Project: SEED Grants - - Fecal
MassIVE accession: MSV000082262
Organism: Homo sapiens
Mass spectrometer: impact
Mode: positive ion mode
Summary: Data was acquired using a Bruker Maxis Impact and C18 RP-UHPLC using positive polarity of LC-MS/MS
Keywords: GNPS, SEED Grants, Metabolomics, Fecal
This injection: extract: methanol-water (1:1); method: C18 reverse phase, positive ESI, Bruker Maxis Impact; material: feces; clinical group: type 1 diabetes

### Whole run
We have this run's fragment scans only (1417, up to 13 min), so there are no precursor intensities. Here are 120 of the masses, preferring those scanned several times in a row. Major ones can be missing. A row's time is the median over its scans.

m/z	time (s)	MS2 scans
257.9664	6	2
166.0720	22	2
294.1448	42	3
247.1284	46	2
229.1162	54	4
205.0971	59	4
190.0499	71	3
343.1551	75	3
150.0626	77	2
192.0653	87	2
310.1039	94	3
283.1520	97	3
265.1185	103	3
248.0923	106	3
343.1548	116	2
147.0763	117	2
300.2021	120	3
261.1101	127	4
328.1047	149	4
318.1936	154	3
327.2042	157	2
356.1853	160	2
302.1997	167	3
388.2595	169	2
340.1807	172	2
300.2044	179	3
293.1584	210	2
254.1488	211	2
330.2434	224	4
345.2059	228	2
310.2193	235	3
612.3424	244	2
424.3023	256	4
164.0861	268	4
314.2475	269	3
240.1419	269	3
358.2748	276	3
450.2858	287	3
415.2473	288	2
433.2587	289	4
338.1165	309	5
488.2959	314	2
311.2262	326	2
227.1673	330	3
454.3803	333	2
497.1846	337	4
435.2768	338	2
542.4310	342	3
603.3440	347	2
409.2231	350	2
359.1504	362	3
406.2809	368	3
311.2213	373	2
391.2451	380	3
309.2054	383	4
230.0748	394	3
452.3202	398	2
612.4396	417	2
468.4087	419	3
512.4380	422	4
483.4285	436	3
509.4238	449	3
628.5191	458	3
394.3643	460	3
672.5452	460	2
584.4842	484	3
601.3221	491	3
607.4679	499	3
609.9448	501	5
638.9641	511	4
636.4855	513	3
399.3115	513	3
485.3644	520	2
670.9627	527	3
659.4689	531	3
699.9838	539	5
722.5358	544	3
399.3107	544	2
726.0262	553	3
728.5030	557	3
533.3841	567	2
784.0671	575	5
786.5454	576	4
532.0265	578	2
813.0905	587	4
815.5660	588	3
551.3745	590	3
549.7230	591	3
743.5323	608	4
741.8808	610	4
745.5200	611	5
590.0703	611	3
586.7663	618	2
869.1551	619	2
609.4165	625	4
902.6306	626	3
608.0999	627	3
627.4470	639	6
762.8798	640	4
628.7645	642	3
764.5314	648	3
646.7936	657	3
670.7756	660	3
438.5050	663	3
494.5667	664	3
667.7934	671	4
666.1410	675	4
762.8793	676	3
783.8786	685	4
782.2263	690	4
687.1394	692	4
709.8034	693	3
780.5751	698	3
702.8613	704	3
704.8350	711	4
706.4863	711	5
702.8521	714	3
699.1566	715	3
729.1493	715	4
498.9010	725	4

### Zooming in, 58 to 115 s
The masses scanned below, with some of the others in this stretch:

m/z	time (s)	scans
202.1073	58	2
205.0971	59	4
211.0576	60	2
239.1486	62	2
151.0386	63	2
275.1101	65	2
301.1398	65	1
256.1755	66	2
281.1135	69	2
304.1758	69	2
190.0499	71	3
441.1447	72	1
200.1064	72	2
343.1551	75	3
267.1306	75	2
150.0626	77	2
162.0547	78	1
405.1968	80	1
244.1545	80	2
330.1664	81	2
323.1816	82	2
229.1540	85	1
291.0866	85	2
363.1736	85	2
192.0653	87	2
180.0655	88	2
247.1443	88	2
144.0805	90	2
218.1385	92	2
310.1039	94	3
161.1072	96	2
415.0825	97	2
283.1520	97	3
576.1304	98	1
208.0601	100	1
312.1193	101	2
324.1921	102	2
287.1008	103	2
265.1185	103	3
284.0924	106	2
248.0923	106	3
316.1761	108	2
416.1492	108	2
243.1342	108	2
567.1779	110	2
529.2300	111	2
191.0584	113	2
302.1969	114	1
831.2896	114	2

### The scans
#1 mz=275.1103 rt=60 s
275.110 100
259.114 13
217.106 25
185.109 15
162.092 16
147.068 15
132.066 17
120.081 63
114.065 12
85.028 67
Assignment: Low-mass fragments fit 120.081 C8H10N+. Commonly read as 120.081 (phenylalanine immonium), though other structures fit.

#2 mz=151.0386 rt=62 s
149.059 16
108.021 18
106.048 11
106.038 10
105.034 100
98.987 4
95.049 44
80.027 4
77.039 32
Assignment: Composition C8H7O3+; not identified further. Estimated probability 1.00.
Peaks: 77.039 C6H5+ (C2H2O3 lost); 95.049 C6H7O+ (C2O2 lost); 105.034 C7H5O+ (CH2O2 lost)
Ranked candidates for C8H6O3 [M+H]+: Benzoylformic acid, O=C(O)C(=O)c1ccccc1 (24%); something else (76%)

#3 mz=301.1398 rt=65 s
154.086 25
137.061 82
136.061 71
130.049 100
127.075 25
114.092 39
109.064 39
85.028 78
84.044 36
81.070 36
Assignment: Ion C13H21N2O6+, likely [M+H]+ of C13H20N2O6; structure open. Estimated probability 0.88. Class: Carboxylic acids and derivatives.
Peaks: 81.070 C6H9+; 84.044 C4H6NO+; 85.028 C4H5O2+; 109.064 C7H9O+; 114.092 C6H12NO+; 127.075 C7H11O2+; 130.049 C5H8NO3+; 136.061 C4H10NO4+; 137.061 C8H9O2+; 154.086 C8H12NO2+

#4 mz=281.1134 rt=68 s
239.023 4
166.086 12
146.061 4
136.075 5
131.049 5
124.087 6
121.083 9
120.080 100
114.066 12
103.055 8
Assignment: Tentatively beta-aspartyl-phenylalanine, NC(CC(=O)NC(Cc1ccccc1)C(=O)O)C(=O)O (C13H16N2O5, [M+H]+). Estimated probability 0.50.
Peaks: 103.055 C8H7+; 120.080 C8H10N+; 131.049 C9H7O+; 136.075 C8H10NO+; 146.061 C9H8NO+; 166.086 C9H12NO2+
Ranked candidates for C13H16N2O5 [M+H]+: beta-aspartyl-phenylalanine, NC(CC(=O)NC(Cc1ccccc1)C(=O)O)C(=O)O (50%); Asp-Phe, NC(CC(=O)O)C(=O)NC(Cc1ccccc1)C(=O)O (6%); something else (44%)

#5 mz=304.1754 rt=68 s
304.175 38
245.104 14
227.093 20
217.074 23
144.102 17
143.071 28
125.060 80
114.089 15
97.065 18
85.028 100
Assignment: acylcarnitine; CAR 7:1;O2; C14H25NO6; [M+H]+.
Peaks: 85.028 C4H5O2+; 97.065 C6H9O+; 114.089 C6H12NO+; 125.060 C7H9O2+; 143.071 C7H11O3+; 144.102 C7H14NO2+; 227.093 C11H15O5+; 245.104 C11H17O6+ (C3H9N lost); 304.175 precursor

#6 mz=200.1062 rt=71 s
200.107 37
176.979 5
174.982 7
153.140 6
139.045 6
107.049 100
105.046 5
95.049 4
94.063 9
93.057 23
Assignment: Ion C13H14NO+, likely [M+H]+ of C13H13NO; structure open. Estimated probability 0.95.
Peaks: 95.049 C6H7O+; 107.049 C7H7O+ (C6H7N lost); 200.107 precursor

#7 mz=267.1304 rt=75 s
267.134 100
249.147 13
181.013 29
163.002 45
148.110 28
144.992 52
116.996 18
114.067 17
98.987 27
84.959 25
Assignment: Unknown.

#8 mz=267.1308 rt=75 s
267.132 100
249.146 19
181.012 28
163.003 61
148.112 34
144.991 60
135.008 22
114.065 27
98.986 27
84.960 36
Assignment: Best ion formula, uncertain: C13H19N2O4+. The call may need more than this one scan. Some main peaks are unassigned, so the spectrum may be mixed.

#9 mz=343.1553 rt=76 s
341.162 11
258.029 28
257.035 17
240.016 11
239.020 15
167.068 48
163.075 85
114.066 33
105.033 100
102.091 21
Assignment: Best ion formula, uncertain: C18H25ClN2NaO+. Estimated probability 0.66.
Peaks: 102.091 C5H12NO+; 105.033 C7H5O+
Ranked candidates for C18H25ClN2O [M+Na]+: Rodocaine, Cc1cccc(Cl)c1NC(=O)CCN1CCCC2CCCC21 (26%); something else (74%)

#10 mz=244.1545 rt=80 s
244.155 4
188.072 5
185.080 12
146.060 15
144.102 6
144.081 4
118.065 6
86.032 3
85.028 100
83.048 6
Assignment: Fragments are those of a acylcarnitine. Mass fits CAR 5:1, C12H21NO4, as [M+H]+.
Peaks: 83.048 C5H7O+; 85.028 C4H5O2+; 118.065 C8H8N+; 144.081 C10H10N+; 144.102 C7H14NO2+; 146.060 C9H8NO+; 185.080 C9H13O4+ (C3H9N lost); 244.155 precursor

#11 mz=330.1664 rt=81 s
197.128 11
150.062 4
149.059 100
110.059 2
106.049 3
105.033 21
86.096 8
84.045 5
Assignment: Low-mass fragments fit 86.096 C5H12N+, 84.045 C4H6NO+. Candidate ion formulas, none certain: C14H24N3O6+, score 0.31.

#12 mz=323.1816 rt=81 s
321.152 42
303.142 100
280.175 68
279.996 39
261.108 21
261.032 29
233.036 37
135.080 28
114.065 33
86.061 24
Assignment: Precursor loses HNCO to 280.175. Low-mass fragments fit 86.061 C4H8NO+.

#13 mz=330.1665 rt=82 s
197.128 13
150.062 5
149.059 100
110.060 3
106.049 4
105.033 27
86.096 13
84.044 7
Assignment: Best ion formula, uncertain: C14H24N3O6+. The call may need more than this one scan. Estimated probability 0.53.
Peaks: 84.044 C4H6NO+; 86.096 C5H12N+; 105.033 C7H5O+; 106.049 C3H8NO3+; 149.059 C9H9O2+; 197.128 C10H17N2O2+
Ranked candidates for C14H23N3O6 [M+H]+: Asp-Pro-Val, CC(C)C(NC(=O)C1CCCN1C(=O)C(N)CC(=O)O)C(=O)O (32%); something else (68%)

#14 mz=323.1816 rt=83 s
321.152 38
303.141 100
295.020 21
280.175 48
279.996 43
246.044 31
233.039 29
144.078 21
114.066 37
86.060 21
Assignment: Precursor loses HNCO to 280.175. Low-mass fragments fit 86.060 C4H8NO+.

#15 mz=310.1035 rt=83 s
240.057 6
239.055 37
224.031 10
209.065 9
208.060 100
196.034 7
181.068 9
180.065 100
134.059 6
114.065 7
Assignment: Candidate ion formulas, none certain: C13H16N3O6+, score 0.62. Top candidate: [M+H]+ of C13H15N3O6. If C13H16N3O6+: fragment formulas: 239.055 C11H11O6+, 224.031 C8H6N3O5+, 208.060 C10H10NO4+, 196.034 C7H6N3O4+, 180.065 C9H10NO3+, 134.059 C8H8NO+, 114.065 C4H8N3O+.

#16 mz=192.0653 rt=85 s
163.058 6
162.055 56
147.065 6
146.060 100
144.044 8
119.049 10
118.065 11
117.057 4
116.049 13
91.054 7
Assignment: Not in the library, but it fragments like 1-oxo-1,2-dihydroisoquinoline-3-carboxylic acid (O=C(O)c1cc2ccccc2c(=O)[nH]1) offset by +2.0157 = +H2. So [M+H]+ of C10H9NO3. Reads as two more hydrogens (a reduced form). Treat the relationship as a lead only.
Peaks: 91.054 C7H7+; 116.049 C8H6N+ (C2H4O3 lost); 118.065 C8H8N+ (C2H2O3 lost); 119.049 C8H7O+ (C2H3NO2 lost); 144.044 C9H6NO+ (CH4O2 lost); 146.060 C9H8NO+ (CH2O2 lost); 162.055 C9H8NO2+ (CH2O lost)

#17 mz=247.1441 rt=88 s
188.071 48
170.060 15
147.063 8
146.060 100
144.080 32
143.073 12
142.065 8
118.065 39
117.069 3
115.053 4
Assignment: Composition C14H19N2O2+; not identified further. Estimated probability 1.00. Class: Carboxylic acids and derivatives.
Peaks: 118.065 C8H8N+; 142.065 C10H8N+; 144.080 C10H10N+; 146.060 C9H8NO+; 170.060 C11H8NO+; 188.071 C11H10NO2+ (C3H9N lost)

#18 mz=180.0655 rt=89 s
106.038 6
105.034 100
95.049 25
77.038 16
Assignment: Composition C9H10NO3+; not identified further. Estimated probability 1.00. Class: Benzene and substituted derivatives.
Peaks: 77.038 C6H5+; 95.049 C6H7O+ (C3H3NO2 lost); 105.034 C7H5O+ (C2H5NO2 lost)

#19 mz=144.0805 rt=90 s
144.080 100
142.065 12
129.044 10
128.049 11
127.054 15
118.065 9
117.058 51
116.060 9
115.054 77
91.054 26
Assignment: Composition C10H10N+; not identified further. Estimated probability 1.00. Class: Indoles and derivatives. Possibly formed in the source.
Peaks: 91.054 C7H7+ (C3H3N lost); 115.054 C9H7+ (CH3N lost); 118.065 C8H8N+ (C2H2 lost); 127.054 C10H7+ (NH3 lost); 128.049 C9H6N+ (CH4 lost); 144.080 precursor

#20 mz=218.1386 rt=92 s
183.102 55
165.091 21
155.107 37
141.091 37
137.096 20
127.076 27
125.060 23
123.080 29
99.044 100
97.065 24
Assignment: Ion C10H20NO4+, likely [M+NH4]+ of C10H16O4; structure open. Estimated probability 0.96.
Peaks: 97.065 C6H9O+; 99.044 C5H7O2+; 123.080 C8H11O+; 125.060 C7H9O2+; 127.076 C7H11O2+ (C3H9NO2 lost); 137.096 C9H13O+; 141.091 C8H13O2+ (C2H7NO2 lost); 155.107 C9H15O2+ (CH5NO2 lost); 165.091 C10H13O2+ (2 H2O + NH3 lost); 183.102 C10H15O3+ (H2O + NH3 lost)
Ranked candidates for C10H16O4 [M+NH4]+: 6,9-dioxo-decanoic acid, CC(=O)CCC(=O)CCCCC(=O)O (32%); 4-acetyl-4-hydroxyoctane-2,7-dione, CC(=O)CCC(O)(CC(C)=O)C(C)=O (3%); something else (65%)

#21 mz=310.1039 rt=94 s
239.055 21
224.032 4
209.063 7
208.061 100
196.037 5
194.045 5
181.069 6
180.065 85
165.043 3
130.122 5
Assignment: Candidate ion formulas, none certain: C13H16N3O6+, score 0.56. Top candidate: [M+H]+ of C13H15N3O6. If C13H16N3O6+: assigned ions: 239.055 C11H11O6+, 208.061 C10H10NO4+, 194.045 C9H8NO4+, 180.065 C9H10NO3+.

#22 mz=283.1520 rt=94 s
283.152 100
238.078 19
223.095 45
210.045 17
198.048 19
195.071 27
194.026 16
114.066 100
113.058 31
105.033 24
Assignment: Unassigned.

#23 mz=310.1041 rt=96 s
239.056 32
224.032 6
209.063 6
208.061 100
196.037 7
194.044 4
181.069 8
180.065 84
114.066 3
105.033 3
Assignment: Candidate ion formulas, none certain: C13H16N3O6+, score 0.53; C16H17NNaO4+, score 0.09. Top candidate: [M+H]+ of C13H15N3O6. If C13H16N3O6+: assigned product ions: 239.056 C11H11O6+, 208.061 C10H10NO4+, 194.044 C9H8NO4+, 180.065 C9H10NO3+.

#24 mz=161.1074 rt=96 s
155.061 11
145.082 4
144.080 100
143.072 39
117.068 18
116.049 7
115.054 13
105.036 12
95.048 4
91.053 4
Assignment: [M+H]+ of C10H12N2, probably Tryptamine, NCCc1c[nH]c2ccccc12. Estimated probability 0.82. Class: Indoles and derivatives.
Peaks: 91.053 C7H7+ (C3H6N2 lost); 115.054 C9H7+ (CH6N2 lost); 116.049 C8H6N+ (C2H7N lost); 117.068 C9H9+ (CH4N2 lost); 144.080 C10H10N+ (NH3 lost)
Ranked candidates for C10H12N2 [M+H]+: Tryptamine, NCCc1c[nH]c2ccccc12 (82%); something else (18%)

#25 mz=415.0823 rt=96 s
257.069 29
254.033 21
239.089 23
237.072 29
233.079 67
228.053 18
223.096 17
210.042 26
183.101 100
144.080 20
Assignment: Candidate ion formulas, none certain: C16H19N2O9S+, score 0.10.

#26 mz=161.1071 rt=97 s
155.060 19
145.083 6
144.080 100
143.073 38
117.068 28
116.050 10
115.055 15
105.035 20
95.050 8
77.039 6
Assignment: [M+H]+ of C10H12N2, probably Tryptamine, NCCc1c[nH]c2ccccc12. Estimated probability 0.81. Class: Indoles and derivatives.
Peaks: 77.039 C6H5+ phenyl; 115.055 C9H7+ (CH6N2 lost); 116.050 C8H6N+ (C2H7N lost); 117.068 C9H9+ (CH4N2 lost); 144.080 C10H10N+ (NH3 lost)
Ranked candidates for C10H12N2 [M+H]+: Tryptamine, NCCc1c[nH]c2ccccc12 (81%); something else (19%)

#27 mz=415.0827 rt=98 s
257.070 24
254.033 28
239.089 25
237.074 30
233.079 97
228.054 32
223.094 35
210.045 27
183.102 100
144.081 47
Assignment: Low-mass fragments fit 144.081 C10H10N+. Candidate ion formulas, none certain: C16H19N2O9S+, score 0.14.

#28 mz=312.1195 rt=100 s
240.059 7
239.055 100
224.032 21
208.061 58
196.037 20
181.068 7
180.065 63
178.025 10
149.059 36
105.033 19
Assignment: Probably not a sample metabolite as such: calcium adduct ion, CaC12H25O5Na+. Estimated probability 0.53.

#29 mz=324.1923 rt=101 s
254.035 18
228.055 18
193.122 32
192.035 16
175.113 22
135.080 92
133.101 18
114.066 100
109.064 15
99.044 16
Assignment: Candidate ion formulas, none certain: C21H26NO2+, score 0.15; C16H26N3O4+, score 0.14.

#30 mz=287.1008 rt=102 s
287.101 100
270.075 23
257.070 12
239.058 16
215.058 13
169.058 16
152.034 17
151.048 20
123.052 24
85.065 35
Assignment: Tentatively Phenylacetylglutamine, NC(=O)CCC(NC(=O)Cc1ccccc1)C(=O)O (C13H16N2O4, [M+Na]+). Estimated probability 0.56.
Peaks: 85.065 C5H9O+; 123.052 C4H8N2NaO+; 152.034 C7H6NO3+; 169.058 C5H10N2NaO3+; 270.075 C13H13NNaO4+ (NH3 lost); 287.101 precursor
Ranked candidates for C13H16N2O4 [M+Na]+: Phenylacetylglutamine, NC(=O)CCC(NC(=O)Cc1ccccc1)C(=O)O (56%); something else (44%)

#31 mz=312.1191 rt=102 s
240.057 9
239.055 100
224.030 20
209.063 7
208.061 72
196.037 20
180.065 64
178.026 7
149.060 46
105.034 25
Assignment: Probably not a sample metabolite as such: calcium adduct ion, CaC12H25O5Na+. Estimated probability 0.53.

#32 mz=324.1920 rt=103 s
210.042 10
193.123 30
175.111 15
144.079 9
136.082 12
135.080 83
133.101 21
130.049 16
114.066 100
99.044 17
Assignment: Candidate ion formulas, none certain: C14H31NO5P+, score 0.27; C16H26N3O4+, score 0.11.

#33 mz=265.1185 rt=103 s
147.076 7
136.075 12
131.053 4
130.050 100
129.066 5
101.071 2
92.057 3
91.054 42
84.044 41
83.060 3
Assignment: Elutes with scan 30, and together they fit one molecule, C13H16N2O4, as [M+Na]+ there and [M+H]+ here. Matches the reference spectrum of Phenylacetylglutamine. Formula C13H16N2O4, ion [M+H]+, structure NC(=O)CCC(NC(=O)Cc1ccccc1)C(=O)O.
Peaks: 83.060 C4H7N2+; 84.044 C4H6NO+; 91.054 C7H7+ benzyl/tropylium; 101.071 C4H9N2O+; 129.066 C5H9N2O2+; 130.050 C5H8NO3+ (*C(CCC(N)=O)C(=O)O); 136.075 C8H10NO+ (*NC(=O)Cc1ccccc1); 147.076 C5H11N2O3+ (*NC(CCC(N)=O)C(=O)O)

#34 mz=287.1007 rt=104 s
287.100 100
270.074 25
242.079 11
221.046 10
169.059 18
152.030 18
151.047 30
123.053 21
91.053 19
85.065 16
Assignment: Appears at about the same time as scan 33, and together they fit one molecule, C13H16N2O4, as [M+H]+ there and [M+Na]+ here. [M+Na]+ of C13H16N2O4: Phenylacetylglutamine, NC(=O)CCC(NC(=O)Cc1ccccc1)C(=O)O. Estimated probability 0.99. Class: Carboxylic acids and derivatives.
Peaks: 85.065 C5H9O+; 123.053 C4H8N2NaO+; 151.047 C5H8N2NaO2+; 152.030 C5H7NNaO3+; 242.079 C12H13NNaO3+ (CH3NO lost); 270.074 C13H13NNaO4+ (NH3 lost); 287.100 precursor
Ranked candidates for C13H16N2O4 [M+Na]+: Phenylacetylglutamine, NC(=O)CCC(NC(=O)Cc1ccccc1)C(=O)O (99%); something else (1%)

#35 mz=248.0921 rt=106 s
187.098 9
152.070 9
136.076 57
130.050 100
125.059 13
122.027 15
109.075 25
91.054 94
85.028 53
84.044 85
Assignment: [M+H-H2O]+ of C13H15NO5; a weak lead is N-Phenylacetylglutamic acid, O=C(O)CCC(NC(=O)Cc1ccccc1)C(=O)O or something close to it. Estimated probability 0.59. Class: Carboxylic acids and derivatives.
Peaks: 84.044 C4H6NO+; 85.028 C4H5O2+; 91.054 C7H7+; 125.059 C7H9O2+; 130.050 C5H8NO3+; 136.076 C8H10NO+; 152.070 C8H10NO2+ (C5H4O2 lost)
Ranked candidates for C13H15NO5 [M+H-H2O]+: N-Phenylacetylglutamic acid, O=C(O)CCC(NC(=O)Cc1ccccc1)C(=O)O (42%); something else (58%)

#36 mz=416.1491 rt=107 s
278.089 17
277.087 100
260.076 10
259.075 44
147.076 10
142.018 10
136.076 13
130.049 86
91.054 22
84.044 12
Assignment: Candidate ion formulas, none certain: C17H26N3O7S+, score 0.10.

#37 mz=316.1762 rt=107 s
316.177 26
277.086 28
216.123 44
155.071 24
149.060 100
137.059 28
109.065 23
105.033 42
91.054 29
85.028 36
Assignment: Tentatively the lipid CAR 8:2;O2 (C15H25NO6, [M+H]+). This scan alone may not settle the call. Estimated probability 0.55.
Peaks: 85.028 C4H5O2+; 91.054 C7H7+; 105.033 C7H5O+; 109.065 C7H9O+; 137.059 C8H9O2+; 149.060 C9H9O2+; 155.071 C8H11O3+; 216.123 C10H18NO4+; 316.177 precursor

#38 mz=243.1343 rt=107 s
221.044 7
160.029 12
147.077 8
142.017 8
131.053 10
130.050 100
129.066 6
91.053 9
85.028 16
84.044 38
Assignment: Ion C11H19N2O4+, likely [M+H]+ of C11H18N2O4; structure open. Estimated probability 0.94. Class: Carboxylic acids and derivatives.
Peaks: 84.044 C4H6NO+; 85.028 C4H5O2+; 91.053 C7H7+; 129.066 C5H9N2O2+; 130.050 C5H8NO3+; 147.077 C5H11N2O3+ (C6H8O lost)
Ranked candidates for C11H18N2O4 [M+H]+: 5-amino-2-(hex-2-enoylamino)-5-oxopentanoic acid, CCCC=CC(=O)NC(CCC(N)=O)C(=O)O (in silico) (19%); something else (81%)

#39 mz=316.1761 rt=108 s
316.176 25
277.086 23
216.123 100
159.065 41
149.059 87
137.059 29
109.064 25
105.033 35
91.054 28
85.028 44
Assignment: acylcarnitine; CAR 8:2;O2; C15H25NO6; [M+H]+.
Peaks: 85.028 C4H5O2+; 91.054 C7H7+; 105.033 C7H5O+; 109.064 C7H9O+; 137.059 C8H9O2+; 149.059 C9H9O2+; 159.065 C7H11O4+; 216.123 C10H18NO4+; 316.176 precursor

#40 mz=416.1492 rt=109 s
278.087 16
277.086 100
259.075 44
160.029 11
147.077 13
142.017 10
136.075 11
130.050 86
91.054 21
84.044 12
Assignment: Candidate ion formulas, none certain: C17H26N3O7S+, score 0.12.

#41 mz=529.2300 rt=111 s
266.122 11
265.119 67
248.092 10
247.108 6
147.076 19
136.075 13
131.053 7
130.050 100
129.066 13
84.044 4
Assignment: Composition C26H33N4O8+; not identified further. Estimated probability 1.00. Class: Carboxylic acids and derivatives.
Peaks: 84.044 C4H6NO+; 129.066 C5H9N2O2+; 130.050 C5H8NO3+; 136.075 C8H10NO+; 147.076 C5H11N2O3+; 248.092 C13H14NO4+; 265.119 C13H17N2O4+

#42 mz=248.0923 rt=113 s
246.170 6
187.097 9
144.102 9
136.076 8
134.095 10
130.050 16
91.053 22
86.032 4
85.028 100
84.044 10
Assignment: Ion C13H14NO4+, likely [M+H]+ of C13H13NO4; structure open. Estimated probability 0.73.
Peaks: 84.044 C4H6NO+; 85.028 C4H5O2+; 91.053 C7H7+; 130.050 C5H8NO3+; 134.095 C9H12N+; 136.076 C8H10NO+

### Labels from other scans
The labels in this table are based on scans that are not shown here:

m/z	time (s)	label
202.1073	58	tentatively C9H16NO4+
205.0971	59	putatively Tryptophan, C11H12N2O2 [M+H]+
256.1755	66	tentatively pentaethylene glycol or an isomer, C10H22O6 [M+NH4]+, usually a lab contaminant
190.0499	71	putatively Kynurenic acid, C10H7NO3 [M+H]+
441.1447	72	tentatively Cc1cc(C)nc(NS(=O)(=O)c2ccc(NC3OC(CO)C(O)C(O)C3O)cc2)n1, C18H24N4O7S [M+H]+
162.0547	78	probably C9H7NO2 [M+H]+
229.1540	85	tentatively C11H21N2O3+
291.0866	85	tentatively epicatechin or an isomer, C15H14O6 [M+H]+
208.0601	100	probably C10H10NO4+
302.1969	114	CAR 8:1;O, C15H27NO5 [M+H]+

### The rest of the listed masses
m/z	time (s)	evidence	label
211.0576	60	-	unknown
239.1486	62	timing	probably [M+H]+ of the molecule that gives 256.1755 (tentatively pentaethylene glycol or an isomer), usually a lab contaminant
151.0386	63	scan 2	C8H7O3+
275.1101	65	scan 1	unknown
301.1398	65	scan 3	probably C13H20N2O6 [M+H]+
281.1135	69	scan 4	tentatively beta-aspartyl-phenylalanine, C13H16N2O5 [M+H]+
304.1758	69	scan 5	CAR 7:1;O2, C14H25NO6 [M+H]+
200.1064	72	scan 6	probably C13H13NO [M+H]+
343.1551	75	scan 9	tentatively C18H25ClN2NaO+
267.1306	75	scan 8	tentatively C13H19N2O4+ (the spectrum may be mixed)
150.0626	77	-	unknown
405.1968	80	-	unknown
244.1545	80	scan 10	CAR 5:1, C12H21NO4 [M+H]+
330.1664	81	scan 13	tentatively C14H24N3O6+
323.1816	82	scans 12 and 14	unknown
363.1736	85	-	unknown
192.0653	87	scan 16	probably C10H9NO3 [M+H]+
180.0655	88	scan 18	C9H10NO3+
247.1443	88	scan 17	C14H19N2O2+
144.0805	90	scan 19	C10H10N+
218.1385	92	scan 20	probably C10H16O4 [M+NH4]+
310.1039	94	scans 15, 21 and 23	unknown
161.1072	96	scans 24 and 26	likely Tryptamine, C10H12N2 [M+H]+
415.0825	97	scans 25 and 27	unknown
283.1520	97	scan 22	unknown
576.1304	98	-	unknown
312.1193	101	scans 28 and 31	probably a calcium adduct ion
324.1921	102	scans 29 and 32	unknown
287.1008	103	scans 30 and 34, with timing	probably [M+Na]+ of the molecule that gives 265.1185 (putatively Phenylacetylglutamine)
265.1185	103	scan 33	putatively Phenylacetylglutamine, C13H16N2O4 [M+H]+
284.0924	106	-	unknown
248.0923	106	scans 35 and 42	tentatively N-Phenylacetylglutamic acid or an isomer, C13H15NO5 [M+H-H2O]+
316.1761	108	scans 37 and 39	CAR 8:2;O2, C15H25NO6 [M+H]+
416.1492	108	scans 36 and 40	unknown
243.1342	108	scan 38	probably C11H18N2O4 [M+H]+
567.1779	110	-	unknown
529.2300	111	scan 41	C26H33N4O8+
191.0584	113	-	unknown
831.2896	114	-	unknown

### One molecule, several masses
- At 66 s, 2 masses probably come from one molecule, tentatively pentaethylene glycol or an isomer (C10H22O6), usually a lab contaminant: 256.1755 [M+NH4]+ and 239.1486 [M+H]+.
- At 103 s, 2 masses probably come from one molecule, putatively Phenylacetylglutamine (C13H16N2O4): 265.1185 [M+H]+ and 287.1008 [M+Na]+.